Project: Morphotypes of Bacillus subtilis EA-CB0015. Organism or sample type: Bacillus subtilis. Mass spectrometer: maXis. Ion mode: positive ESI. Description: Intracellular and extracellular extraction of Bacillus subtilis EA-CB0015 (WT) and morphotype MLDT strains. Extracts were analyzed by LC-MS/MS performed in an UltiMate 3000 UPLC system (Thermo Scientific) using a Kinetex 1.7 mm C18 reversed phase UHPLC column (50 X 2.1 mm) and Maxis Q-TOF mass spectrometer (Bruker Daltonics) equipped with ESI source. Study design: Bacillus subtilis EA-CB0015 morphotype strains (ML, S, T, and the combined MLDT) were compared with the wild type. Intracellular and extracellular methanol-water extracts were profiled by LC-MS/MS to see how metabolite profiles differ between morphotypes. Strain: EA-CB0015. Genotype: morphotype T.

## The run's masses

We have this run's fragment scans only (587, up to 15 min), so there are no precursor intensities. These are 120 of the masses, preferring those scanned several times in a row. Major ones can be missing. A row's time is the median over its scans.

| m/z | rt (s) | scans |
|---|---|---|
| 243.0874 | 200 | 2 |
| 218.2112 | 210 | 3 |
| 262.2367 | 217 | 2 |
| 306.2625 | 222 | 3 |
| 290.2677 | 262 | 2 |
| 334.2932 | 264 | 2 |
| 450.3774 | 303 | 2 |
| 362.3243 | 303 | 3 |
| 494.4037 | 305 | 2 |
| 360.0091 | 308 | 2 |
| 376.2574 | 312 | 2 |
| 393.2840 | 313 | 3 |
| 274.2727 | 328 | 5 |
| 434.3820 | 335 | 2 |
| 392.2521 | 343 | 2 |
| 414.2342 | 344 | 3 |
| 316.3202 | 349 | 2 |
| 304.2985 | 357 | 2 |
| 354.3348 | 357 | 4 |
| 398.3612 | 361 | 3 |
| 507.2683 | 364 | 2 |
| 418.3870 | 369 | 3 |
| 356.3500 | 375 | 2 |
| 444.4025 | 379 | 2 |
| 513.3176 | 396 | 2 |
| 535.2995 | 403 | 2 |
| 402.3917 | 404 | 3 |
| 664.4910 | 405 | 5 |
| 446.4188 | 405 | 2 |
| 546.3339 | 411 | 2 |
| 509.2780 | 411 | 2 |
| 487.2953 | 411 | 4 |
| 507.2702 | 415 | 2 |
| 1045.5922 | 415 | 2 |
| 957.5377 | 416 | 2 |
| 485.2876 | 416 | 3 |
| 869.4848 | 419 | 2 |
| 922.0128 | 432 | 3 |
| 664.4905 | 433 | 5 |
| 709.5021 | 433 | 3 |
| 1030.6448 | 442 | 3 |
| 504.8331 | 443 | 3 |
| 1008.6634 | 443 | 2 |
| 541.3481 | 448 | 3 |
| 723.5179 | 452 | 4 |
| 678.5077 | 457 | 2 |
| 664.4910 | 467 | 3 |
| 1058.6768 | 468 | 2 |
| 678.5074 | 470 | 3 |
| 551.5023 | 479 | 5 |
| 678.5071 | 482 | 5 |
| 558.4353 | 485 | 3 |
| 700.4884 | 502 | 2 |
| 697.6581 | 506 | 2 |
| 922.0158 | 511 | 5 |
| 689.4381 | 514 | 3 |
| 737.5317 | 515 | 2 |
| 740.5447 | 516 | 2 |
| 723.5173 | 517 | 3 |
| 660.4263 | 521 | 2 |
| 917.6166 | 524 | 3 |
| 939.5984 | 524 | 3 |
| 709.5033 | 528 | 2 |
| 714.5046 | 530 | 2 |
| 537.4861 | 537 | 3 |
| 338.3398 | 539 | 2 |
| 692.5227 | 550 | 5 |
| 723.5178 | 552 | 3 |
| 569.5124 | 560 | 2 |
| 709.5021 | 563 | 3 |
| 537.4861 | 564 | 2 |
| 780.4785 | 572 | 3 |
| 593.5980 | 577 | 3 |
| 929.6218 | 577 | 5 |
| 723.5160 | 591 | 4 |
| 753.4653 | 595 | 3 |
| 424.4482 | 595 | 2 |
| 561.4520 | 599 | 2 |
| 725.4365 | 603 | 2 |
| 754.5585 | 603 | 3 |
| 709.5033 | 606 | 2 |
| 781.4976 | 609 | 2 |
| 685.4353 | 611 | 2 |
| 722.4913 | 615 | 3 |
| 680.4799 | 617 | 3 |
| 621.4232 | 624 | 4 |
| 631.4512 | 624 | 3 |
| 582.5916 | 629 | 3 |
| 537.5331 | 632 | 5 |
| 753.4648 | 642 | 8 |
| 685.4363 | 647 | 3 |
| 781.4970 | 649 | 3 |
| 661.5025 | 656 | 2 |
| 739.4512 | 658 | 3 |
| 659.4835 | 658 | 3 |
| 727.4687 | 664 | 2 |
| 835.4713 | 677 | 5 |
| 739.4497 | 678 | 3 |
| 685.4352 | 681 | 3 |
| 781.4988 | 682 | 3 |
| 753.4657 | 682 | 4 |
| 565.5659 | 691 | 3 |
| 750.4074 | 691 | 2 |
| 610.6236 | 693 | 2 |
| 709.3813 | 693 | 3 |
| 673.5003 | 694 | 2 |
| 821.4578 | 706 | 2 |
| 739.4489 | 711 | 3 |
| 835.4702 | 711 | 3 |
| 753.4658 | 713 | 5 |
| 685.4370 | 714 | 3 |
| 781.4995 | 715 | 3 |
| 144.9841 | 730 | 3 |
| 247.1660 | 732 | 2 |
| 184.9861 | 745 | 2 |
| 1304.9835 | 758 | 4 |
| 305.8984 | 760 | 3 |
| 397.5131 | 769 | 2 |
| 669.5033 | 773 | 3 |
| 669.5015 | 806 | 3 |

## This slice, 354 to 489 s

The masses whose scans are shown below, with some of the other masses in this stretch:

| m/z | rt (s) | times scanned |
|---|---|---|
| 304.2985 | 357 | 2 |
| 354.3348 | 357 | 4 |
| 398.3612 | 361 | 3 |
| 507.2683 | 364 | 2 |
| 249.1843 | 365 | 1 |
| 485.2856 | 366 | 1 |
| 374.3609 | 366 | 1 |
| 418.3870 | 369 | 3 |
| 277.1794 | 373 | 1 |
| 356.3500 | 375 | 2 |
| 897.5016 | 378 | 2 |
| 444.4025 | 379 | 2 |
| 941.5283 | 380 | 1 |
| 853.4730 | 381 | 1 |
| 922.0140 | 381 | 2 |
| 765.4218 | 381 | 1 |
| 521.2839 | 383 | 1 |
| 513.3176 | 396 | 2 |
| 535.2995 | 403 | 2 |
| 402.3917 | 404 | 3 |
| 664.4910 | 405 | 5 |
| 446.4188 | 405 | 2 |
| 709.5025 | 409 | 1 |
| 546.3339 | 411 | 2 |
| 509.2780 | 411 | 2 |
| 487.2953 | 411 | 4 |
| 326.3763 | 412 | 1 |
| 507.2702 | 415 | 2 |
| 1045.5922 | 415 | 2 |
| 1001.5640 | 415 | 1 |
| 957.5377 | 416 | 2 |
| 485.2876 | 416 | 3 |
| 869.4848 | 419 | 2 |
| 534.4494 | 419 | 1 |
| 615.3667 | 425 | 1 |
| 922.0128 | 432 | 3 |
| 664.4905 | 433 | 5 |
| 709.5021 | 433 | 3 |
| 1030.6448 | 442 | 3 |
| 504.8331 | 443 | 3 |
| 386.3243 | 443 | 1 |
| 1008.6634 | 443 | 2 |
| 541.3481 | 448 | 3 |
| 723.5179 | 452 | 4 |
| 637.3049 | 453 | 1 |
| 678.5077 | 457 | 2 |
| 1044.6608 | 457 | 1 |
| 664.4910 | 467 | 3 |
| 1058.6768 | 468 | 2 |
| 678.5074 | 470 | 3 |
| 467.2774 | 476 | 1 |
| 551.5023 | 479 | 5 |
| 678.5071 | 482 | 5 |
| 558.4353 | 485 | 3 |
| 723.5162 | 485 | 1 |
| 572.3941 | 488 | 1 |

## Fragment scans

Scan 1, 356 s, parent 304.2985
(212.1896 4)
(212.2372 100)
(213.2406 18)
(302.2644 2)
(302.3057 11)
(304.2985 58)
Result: Ion formula C21H38N+; adduct and structure open. Confidence 0.96. Likely class: Benzene and substituted derivatives.
Fragment ions: m/z 212.2372 C14H30N+ loss of C7H8; m/z 304.2985 C21H38N+ (precursor)

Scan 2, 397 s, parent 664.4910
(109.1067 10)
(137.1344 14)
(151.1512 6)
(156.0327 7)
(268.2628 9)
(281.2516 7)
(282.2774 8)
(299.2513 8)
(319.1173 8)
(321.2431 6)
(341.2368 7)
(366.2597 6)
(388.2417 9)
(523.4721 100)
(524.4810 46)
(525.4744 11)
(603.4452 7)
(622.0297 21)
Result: Lipid: PE 30:0 (C35H70NO8P, [M+H]+).
Fragment ions: m/z 268.2628 C17H34NO+; m/z 282.2774 C18H36NO+; m/z 321.2431 C20H33O3+; m/z 523.4721 C33H63O4+; m/z 603.4452 C33H64O7P+ loss of C2H7NO

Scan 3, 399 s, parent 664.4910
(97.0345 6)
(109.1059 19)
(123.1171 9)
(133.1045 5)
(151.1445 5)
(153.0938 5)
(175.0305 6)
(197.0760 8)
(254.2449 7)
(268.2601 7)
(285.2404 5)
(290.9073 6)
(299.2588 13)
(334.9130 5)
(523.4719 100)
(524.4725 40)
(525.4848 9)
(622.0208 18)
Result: [M+H]+ of PE 30:0, C35H70NO8P (rule-based lipid annotation).
Fragment ions: m/z 123.1171 C9H15+; m/z 299.2588 C18H35O3+; m/z 523.4719 C33H63O4+

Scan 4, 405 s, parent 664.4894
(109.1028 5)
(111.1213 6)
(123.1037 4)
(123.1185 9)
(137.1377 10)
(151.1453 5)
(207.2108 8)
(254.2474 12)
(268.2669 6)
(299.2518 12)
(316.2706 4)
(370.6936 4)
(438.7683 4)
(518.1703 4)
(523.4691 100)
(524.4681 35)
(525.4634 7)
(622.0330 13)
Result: Level 3: PE 30:0 | C35H70NO8P | [M+H]+.
Fragment ions: m/z 109.1028 C8H13+; m/z 123.1185 C9H15+; m/z 207.2108 C15H27+; m/z 254.2474 C16H32NO+; m/z 524.4681 C32H62NO4+

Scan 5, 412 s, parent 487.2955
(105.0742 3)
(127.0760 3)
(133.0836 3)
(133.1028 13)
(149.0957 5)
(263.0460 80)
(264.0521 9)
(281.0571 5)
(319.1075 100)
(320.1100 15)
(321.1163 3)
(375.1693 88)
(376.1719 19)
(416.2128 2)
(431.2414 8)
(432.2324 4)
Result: Tentatively CC(C)(C)c1cc2c(c(C(C)(C)C)c1)OP(=O)(O)Oc1c(cc(C(C)(C)C)cc1C(C)(C)C)C2 (C29H43O4P, [M+H]+). This scan alone may not settle the call. Confidence 0.53.
Structure candidates for C29H43O4P [M+H]+, most likely first: 0.53 CC(C)(C)c1cc2c(c(C(C)(C)C)c1)OP(=O)(O)Oc1c(cc(C(C)(C)C)cc1C(C)(C)C)C2; 0.47 other
Fragment ions: m/z 133.1028 C10H13+; m/z 149.0957 C10H13O+; m/z 263.0460 C13H12O4P+; m/z 319.1075 C17H20O4P+

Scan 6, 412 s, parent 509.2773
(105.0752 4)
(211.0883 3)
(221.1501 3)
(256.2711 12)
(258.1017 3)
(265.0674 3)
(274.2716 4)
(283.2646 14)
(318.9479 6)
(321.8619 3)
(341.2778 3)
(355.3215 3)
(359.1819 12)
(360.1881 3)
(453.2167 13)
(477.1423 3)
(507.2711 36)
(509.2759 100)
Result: Comes out with scan 5, and the two masses fit one molecule, C29H43O4P, as [M+H]+ there and [M+Na]+ here. Going by this scan only: Ion formula probably C31H38N2NaO3+. This ion alone may not settle the call.

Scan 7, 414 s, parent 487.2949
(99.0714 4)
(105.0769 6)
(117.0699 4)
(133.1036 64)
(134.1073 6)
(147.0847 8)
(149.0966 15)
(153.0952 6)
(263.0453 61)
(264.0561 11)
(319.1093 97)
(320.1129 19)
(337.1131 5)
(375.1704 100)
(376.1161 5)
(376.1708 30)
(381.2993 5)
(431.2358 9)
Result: Tentatively CC(C)(C)c1cc2c(c(C(C)(C)C)c1)OP(=O)(O)Oc1c(cc(C(C)(C)C)cc1C(C)(C)C)C2 (C29H43O4P, [M+H]+). This scan alone may not settle the call. Confidence 0.52.
Structure candidates for C29H43O4P [M+H]+, most likely first: 0.52 CC(C)(C)c1cc2c(c(C(C)(C)C)c1)OP(=O)(O)Oc1c(cc(C(C)(C)C)cc1C(C)(C)C)C2; 0.48 other
Fragment ions: m/z 117.0699 C9H9+; m/z 149.0966 C10H13O+; m/z 263.0453 C13H12O4P+; m/z 319.1093 C17H20O4P+; m/z 375.1704 C21H28O4P+; m/z 431.2358 C25H36O4P+ loss of C4H8

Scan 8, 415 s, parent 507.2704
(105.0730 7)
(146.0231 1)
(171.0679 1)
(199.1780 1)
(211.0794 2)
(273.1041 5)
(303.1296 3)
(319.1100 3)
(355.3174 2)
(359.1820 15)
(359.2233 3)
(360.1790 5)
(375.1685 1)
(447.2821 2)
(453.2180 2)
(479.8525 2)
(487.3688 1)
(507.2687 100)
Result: Ion formula probably C29H40NaO6+. This ion alone may not settle the call.

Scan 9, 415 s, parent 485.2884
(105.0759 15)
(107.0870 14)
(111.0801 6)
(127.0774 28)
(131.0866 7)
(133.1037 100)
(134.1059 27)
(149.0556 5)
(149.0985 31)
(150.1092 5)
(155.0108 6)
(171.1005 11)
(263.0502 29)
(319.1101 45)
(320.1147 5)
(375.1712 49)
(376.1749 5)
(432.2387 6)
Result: Ion formula probably C29H41O6+. This scan alone may not settle the call. Some main peaks are unassigned, so the spectrum may be mixed.

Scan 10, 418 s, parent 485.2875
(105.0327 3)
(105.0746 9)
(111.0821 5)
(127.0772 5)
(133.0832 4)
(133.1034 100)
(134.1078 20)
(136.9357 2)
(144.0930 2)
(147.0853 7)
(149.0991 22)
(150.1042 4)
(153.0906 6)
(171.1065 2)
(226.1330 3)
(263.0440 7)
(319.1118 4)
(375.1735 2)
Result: Ion formula probably C29H41O6+. This scan alone may not settle the call. Some main peaks are unassigned, so the spectrum may be mixed.

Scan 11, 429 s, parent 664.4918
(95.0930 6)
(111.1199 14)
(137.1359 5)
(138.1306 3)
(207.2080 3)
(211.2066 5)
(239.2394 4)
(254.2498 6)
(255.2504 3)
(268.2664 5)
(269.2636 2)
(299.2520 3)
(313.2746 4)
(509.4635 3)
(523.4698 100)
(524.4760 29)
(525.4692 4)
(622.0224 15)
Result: Lipid: PE 30:0 (C35H70NO8P, [M+H]+). Only the total of carbons and double bonds is known.
Fragment ions: m/z 211.2066 C14H27O+; m/z 239.2394 C16H31O+; m/z 254.2498 C16H32NO+; m/z 268.2664 C17H34NO+; m/z 523.4698 C33H63O4+

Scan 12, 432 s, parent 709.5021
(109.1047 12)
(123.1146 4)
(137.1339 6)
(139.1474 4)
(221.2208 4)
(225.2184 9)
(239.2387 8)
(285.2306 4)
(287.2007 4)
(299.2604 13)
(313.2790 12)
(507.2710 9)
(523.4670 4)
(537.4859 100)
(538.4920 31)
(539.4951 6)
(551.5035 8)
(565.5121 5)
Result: Ion C37H74O10P+, likely [M+H]+ of C37H73O10P; structure open. Confidence 0.93. Likely class: Glycerophospholipids.
Fragment ions: m/z 137.1339 C10H17+; m/z 239.2387 C16H31O+; m/z 299.2604 C18H35O3+; m/z 551.5035 C35H67O4+

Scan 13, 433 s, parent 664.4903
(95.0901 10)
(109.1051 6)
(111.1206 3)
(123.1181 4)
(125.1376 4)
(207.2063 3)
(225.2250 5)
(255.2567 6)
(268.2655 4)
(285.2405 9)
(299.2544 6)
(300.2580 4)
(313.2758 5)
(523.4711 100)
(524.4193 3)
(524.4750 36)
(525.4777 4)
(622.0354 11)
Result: phosphatidylethanolamine; PE 30:0; C35H70NO8P; [M+H]+. Only the total of carbons and double bonds is known.
Fragment ions: m/z 123.1181 C9H15+; m/z 313.2758 C19H37O3+; m/z 523.4711 C33H63O4+

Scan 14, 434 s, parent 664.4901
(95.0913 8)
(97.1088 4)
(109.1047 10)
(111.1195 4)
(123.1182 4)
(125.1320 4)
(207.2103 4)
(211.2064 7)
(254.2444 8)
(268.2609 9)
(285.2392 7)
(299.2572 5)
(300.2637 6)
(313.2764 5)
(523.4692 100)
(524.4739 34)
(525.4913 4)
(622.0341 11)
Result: Fragments are those of a phosphatidylethanolamine. Mass fits PE 30:0, C35H70NO8P, as [M+H]+.
Fragment ions: m/z 123.1182 C9H15+; m/z 211.2064 C14H27O+; m/z 299.2572 C18H35O3+; m/z 313.2764 C19H37O3+

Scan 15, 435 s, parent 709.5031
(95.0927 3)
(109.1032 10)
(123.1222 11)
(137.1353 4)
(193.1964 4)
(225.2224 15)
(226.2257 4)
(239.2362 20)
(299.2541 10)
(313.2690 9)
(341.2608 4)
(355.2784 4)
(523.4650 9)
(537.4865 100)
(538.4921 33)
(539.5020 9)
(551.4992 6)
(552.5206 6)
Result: Ion C37H74O10P+, likely [M+H]+ of C37H73O10P; structure open. Confidence 0.93. Likely class: Glycerophospholipids.
Fragment ions: m/z 193.1964 C14H25+; m/z 225.2224 C15H29O+; m/z 239.2362 C16H31O+; m/z 537.4865 C34H65O4+; m/z 539.5020 C34H67O4+

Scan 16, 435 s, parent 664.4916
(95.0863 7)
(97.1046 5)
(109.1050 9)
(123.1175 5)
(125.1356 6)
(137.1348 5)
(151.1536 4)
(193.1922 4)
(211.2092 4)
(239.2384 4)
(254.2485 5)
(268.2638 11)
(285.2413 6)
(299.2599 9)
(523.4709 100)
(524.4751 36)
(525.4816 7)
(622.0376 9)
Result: [M+H]+ of PE 30:0, C35H70NO8P (rule-based lipid annotation).
Fragment ions: m/z 95.0863 C7H11+; m/z 123.1175 C9H15+; m/z 254.2485 C16H32NO+; m/z 268.2638 C17H34NO+; m/z 285.2413 C17H33O3+; m/z 299.2599 C18H35O3+; m/z 523.4709 C33H63O4+

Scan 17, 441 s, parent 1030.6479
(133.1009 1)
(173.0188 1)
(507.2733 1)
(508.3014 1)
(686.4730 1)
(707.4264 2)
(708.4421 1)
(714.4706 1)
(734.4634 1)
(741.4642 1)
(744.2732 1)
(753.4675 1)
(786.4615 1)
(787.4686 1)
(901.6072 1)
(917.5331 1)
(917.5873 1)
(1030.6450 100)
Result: Tentatively Surfactin A, CC(C)CCCCCCCC1CC(=O)NC(CCC(=O)O)C(=O)NC(CC(C)C)C(=O)NC(CC(C)C)C(=O)NC(C(C)C)C(=O)NC(CC(=O)O)C(=O)NC(CC(C)C)C(=O)NC(CC(C)C)C(=O)O1 or a related isomer (C51H89N7O13, [M+Na]+). This scan alone may not settle the call. Confidence 0.70.
Structure candidates for C51H89N7O13 [M+Na]+, most likely first: 0.26 Surfactin A, CC(C)CCCCCCCC1CC(=O)NC(CCC(=O)O)C(=O)NC(CC(C)C)C(=O)NC(CC(C)C)C(=O)NC(C(C)C)C(=O)NC(CC(=O)O)C(=O)NC(CC(C)C)C(=O)NC(CC(C)C)C(=O)O1; 0.03 CCC(C)CCCCCCC1CC(=O)NC(CCC(=O)O)C(=O)NC(CC(C)C)C(=O)NC(CC(C)C)C(=O)NC(C(C)C)C(=O)NC(CC(=O)O)C(=O)NC(CC(C)C)C(=O)NC(CC(C)C)C(=O)O1; 0.71 other
Fragment ions: m/z 133.1009 C10H13+; m/z 1030.6450 C51H89N7NaO13+ (precursor)

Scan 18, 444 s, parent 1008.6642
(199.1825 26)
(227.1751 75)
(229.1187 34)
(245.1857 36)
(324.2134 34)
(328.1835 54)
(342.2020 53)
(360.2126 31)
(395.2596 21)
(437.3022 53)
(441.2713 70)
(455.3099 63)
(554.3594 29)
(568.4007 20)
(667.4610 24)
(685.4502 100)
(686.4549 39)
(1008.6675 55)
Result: Appears at about the same time as scan 17, and together they fit one molecule, C51H89N7O13, as [M+Na]+ there and [M+H]+ here. Likely Surfactin A, CC(C)CCCCCCCC1CC(=O)NC(CCC(=O)O)C(=O)NC(CC(C)C)C(=O)NC(CC(C)C)C(=O)NC(C(C)C)C(=O)NC(CC(=O)O)C(=O)NC(CC(C)C)C(=O)NC(CC(C)C)C(=O)O1 or a close isomer (C51H89N7O13, [M+H]+). Confidence 0.88. Likely class: Peptidomimetics.
Structure candidates for C51H89N7O13 [M+H]+, most likely first: 0.13 Surfactin A, CC(C)CCCCCCCC1CC(=O)NC(CCC(=O)O)C(=O)NC(CC(C)C)C(=O)NC(CC(C)C)C(=O)NC(C(C)C)C(=O)NC(CC(=O)O)C(=O)NC(CC(C)C)C(=O)NC(CC(C)C)C(=O)O1; 0.07 CCC(C)CCCCCCC1CC(=O)NC(CCC(=O)O)C(=O)NC(CC(C)C)C(=O)NC(CC(C)C)C(=O)NC(C(C)C)C(=O)NC(CC(=O)O)C(=O)NC(CC(C)C)C(=O)NC(CC(C)C)C(=O)O1; 0.05 CCC(C)C1NC(=O)C(CC(C)C)NC(=O)C(CC(=O)O)NC(=O)C(C(C)C)NC(=O)C(CC(C)C)NC(=O)C(CC(C)C)NC(=O)C(CCC(=O)O)NC(=O)CC(CCCCCCCC(C)C)OC1=O; 0.75 other
Fragment ions: m/z 199.1825 C11H23N2O+; m/z 227.1751 C12H23N2O2+; m/z 245.1857 C12H25N2O3+; m/z 1008.6675 C51H90N7O13+ (precursor)

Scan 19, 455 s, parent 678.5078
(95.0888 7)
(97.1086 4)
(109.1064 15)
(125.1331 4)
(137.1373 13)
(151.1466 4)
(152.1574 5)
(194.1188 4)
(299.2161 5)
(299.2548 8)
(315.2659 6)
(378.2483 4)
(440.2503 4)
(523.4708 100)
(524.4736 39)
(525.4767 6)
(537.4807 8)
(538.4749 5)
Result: Ion formula C36H73NO8P+; adduct and structure open. Confidence 0.98. Likely class: Glycerophospholipids.
Fragment ions: m/z 125.1331 C9H17+; m/z 194.1188 C11H16NO2+; m/z 523.4708 C33H63O4+

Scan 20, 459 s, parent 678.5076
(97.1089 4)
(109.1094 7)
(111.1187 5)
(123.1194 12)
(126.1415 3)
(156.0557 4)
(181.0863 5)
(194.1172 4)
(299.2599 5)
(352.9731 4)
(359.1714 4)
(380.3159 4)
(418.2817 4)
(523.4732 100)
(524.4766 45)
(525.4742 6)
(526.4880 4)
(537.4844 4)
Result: Ion formula C36H73NO8P+; adduct and structure open. Confidence 0.98. Likely class: Glycerophospholipids.
Fragment ions: m/z 181.0863 C10H13O3+; m/z 194.1172 C11H16NO2+; m/z 299.2599 C18H35O3+; m/z 523.4732 C33H63O4+

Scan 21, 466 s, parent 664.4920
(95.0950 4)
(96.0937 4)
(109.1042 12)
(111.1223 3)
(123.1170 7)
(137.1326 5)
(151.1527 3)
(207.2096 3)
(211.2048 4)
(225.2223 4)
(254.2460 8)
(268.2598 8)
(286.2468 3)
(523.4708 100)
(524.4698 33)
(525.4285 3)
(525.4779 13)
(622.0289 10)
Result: [M+H]+ of PE 30:0, C35H70NO8P (rule-based lipid annotation). Only the total of carbons and double bonds is known.
Fragment ions: m/z 123.1170 C9H15+; m/z 137.1326 C10H17+; m/z 211.2048 C14H27O+; m/z 523.4708 C33H63O4+; m/z 524.4698 C32H62NO4+

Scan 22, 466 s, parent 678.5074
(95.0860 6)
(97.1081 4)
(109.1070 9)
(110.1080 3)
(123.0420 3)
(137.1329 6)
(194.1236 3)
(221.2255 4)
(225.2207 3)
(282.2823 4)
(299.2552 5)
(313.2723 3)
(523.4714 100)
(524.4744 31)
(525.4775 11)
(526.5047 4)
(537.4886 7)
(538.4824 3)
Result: Ion formula C36H73NO8P+; adduct and structure open. Confidence 0.98. Likely class: Glycerophospholipids.
Fragment ions: m/z 95.0860 C7H11+; m/z 137.1329 C10H17+; m/z 282.2823 C18H36NO+; m/z 523.4714 C33H63O4+; m/z 537.4886 C34H65O4+

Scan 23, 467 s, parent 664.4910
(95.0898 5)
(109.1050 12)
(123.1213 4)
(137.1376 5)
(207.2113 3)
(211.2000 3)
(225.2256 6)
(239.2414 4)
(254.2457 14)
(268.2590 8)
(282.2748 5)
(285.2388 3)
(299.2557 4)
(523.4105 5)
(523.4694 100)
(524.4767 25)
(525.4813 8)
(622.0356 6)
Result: Fragments are those of a phosphatidylethanolamine. Mass fits PE 30:0, C35H70NO8P, as [M+H]+.
Fragment ions: m/z 523.4105 C28H60O6P+

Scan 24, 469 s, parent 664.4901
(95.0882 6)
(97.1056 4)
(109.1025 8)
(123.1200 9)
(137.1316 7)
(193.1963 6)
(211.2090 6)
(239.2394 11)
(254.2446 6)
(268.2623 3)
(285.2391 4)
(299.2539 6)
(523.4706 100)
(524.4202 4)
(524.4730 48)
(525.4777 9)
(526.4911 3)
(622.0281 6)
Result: [M+H]+ of PE 30:0, C35H70NO8P (rule-based lipid annotation).
Fragment ions: m/z 109.1025 C8H13+; m/z 137.1316 C10H17+; m/z 193.1963 C14H25+; m/z 239.2394 C16H31O+; m/z 523.4706 C33H63O4+

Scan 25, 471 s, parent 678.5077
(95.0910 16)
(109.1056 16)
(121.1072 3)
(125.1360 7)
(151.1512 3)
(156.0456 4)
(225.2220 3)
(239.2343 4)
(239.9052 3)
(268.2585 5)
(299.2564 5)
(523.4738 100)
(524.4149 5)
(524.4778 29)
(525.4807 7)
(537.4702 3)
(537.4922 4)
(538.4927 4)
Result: Ion formula C36H73NO8P+; adduct and structure open. Confidence 0.98. Likely class: Glycerophospholipids.
Fragment ions: m/z 299.2564 C18H35O3+; m/z 523.4738 C33H63O4+

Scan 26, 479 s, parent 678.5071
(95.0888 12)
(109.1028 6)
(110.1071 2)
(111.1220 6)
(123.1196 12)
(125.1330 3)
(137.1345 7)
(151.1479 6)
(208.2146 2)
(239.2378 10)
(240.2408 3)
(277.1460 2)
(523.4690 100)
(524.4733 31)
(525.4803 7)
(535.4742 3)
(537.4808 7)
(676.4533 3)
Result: Ion formula C36H73NO8P+; adduct and structure open. Confidence 0.98. Likely class: Glycerophospholipids.
Fragment ions: m/z 109.1028 C8H13+; m/z 151.1479 C11H19+; m/z 239.2378 C16H31O+

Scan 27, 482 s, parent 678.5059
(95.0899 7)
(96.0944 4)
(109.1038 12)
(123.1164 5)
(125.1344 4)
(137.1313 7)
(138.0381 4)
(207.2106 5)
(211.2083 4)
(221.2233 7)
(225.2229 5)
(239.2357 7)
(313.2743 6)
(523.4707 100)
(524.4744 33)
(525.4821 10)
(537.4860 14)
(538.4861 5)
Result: Ion formula C36H73NO8P+; adduct and structure open. Confidence 0.98. Likely class: Glycerophospholipids.
Fragment ions: m/z 123.1164 C9H15+; m/z 207.2106 C15H27+; m/z 225.2229 C15H29O+; m/z 239.2357 C16H31O+; m/z 313.2743 C19H37O3+; m/z 523.4707 C33H63O4+; m/z 537.4860 C34H65O4+; m/z 538.4861 C33H64NO4+

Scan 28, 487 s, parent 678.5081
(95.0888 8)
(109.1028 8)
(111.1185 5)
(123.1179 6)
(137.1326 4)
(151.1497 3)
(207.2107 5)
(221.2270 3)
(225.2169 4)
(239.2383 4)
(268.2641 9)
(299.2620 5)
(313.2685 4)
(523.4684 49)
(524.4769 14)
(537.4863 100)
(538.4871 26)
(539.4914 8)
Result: Fragments are those of a phosphatidylethanolamine. Mass fits PE 31:0, C36H72NO8P, as [M+H]+.
Fragment ions: m/z 109.1028 C8H13+; m/z 111.1185 C8H15+; m/z 123.1179 C9H15+; m/z 137.1326 C10H17+; m/z 207.2107 C15H27+; m/z 268.2641 C17H34NO+; m/z 537.4863 C34H65O4+

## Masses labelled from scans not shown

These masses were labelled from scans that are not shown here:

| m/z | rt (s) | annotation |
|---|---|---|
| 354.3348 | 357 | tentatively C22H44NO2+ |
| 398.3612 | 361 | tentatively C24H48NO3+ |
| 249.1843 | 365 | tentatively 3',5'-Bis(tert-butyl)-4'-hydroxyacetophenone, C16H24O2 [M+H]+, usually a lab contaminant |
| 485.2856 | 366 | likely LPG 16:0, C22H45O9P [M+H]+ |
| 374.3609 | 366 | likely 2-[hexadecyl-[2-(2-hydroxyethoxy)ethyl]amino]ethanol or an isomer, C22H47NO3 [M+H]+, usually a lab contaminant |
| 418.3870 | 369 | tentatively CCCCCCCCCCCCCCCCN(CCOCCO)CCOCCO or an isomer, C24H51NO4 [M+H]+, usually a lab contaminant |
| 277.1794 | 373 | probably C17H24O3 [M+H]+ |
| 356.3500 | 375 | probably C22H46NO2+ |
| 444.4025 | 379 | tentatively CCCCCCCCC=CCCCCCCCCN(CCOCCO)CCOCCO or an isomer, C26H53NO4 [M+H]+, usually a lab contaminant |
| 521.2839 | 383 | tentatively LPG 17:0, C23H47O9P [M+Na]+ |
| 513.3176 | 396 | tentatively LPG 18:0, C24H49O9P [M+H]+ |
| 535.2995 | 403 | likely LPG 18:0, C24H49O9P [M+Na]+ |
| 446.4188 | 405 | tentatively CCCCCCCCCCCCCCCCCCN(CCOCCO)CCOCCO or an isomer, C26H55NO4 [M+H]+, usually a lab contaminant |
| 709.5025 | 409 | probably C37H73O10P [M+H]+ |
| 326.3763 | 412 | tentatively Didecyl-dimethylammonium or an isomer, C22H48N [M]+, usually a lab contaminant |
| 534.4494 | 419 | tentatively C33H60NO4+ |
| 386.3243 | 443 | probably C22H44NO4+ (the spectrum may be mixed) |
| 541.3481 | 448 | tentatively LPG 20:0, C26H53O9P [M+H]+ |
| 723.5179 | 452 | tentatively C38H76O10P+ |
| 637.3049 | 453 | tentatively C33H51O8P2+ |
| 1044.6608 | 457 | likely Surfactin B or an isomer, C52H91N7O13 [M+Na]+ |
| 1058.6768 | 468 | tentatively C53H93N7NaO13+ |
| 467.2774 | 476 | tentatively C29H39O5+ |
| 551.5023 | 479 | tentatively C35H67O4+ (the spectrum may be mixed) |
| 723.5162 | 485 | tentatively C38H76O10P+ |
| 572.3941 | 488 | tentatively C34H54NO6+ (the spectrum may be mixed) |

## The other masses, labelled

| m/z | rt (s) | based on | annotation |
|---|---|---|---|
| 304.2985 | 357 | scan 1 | C21H38N+ |
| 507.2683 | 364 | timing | probably [M+Na]+ of the molecule that gives 485.2856 (likely LPG 16:0) |
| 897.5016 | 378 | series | probably a PEG-type polymer or detergent, in a series 44.026 Da apart in neutral mass |
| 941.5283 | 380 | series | probably a PEG-type polymer or detergent, in a series 44.026 Da apart in neutral mass |
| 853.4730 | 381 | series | probably a PEG-type polymer or detergent, in a series 44.026 Da apart in neutral mass |
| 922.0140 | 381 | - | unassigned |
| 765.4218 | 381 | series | probably a PEG-type polymer or detergent, in a series 44.026 Da apart in neutral mass |
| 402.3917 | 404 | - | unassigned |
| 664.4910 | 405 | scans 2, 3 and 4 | PE 30:0, C35H70NO8P [M+H]+ |
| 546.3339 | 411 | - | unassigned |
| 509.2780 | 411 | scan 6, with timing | tentatively C31H38N2NaO3+, though it may just be [M+Na]+ of the molecule that gives 487.2953 (C29H43O4P), usually a lab contaminant |
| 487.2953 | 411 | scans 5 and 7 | tentatively CC(C)(C)c1cc2c(c(C(C)(C)C)c1)OP(=O)(O)Oc1c(cc(C(C)(C)C)cc1C(C)(C)C)C2, C29H43O4P [M+H]+, usually a lab contaminant |
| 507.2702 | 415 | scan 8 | tentatively C29H40NaO6+ |
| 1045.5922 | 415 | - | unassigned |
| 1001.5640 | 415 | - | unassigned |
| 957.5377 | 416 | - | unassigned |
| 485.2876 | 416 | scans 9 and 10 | tentatively C29H41O6+ (the spectrum may be mixed) |
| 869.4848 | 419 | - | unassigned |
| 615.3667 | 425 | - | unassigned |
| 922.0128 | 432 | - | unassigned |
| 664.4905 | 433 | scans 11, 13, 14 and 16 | PE 30:0, C35H70NO8P [M+H]+ |
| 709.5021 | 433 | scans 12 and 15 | probably C37H73O10P [M+H]+ |
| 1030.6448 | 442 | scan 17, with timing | probably [M+Na]+ of the molecule that gives 1008.6634 (likely Surfactin A or an isomer) |
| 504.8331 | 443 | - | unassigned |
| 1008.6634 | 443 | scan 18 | likely Surfactin A or an isomer, C51H89N7O13 [M+H]+ |
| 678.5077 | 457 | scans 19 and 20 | C36H73NO8P+ |
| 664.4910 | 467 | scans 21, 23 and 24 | PE 30:0, C35H70NO8P [M+H]+ |
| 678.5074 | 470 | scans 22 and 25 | C36H73NO8P+ |
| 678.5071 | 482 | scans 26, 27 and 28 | PE 31:0, C36H72NO8P [M+H]+ |
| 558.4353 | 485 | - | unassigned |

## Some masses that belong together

- At 366 s, 2 masses probably come from one molecule, likely LPG 16:0 (C22H45O9P): 485.2856 [M+H]+ and 507.2683 [M+Na]+.
- At 443 s, 2 masses probably come from one molecule, likely Surfactin A or an isomer (C51H89N7O13): 1008.6634 [M+H]+ and 1030.6448 [M+Na]+.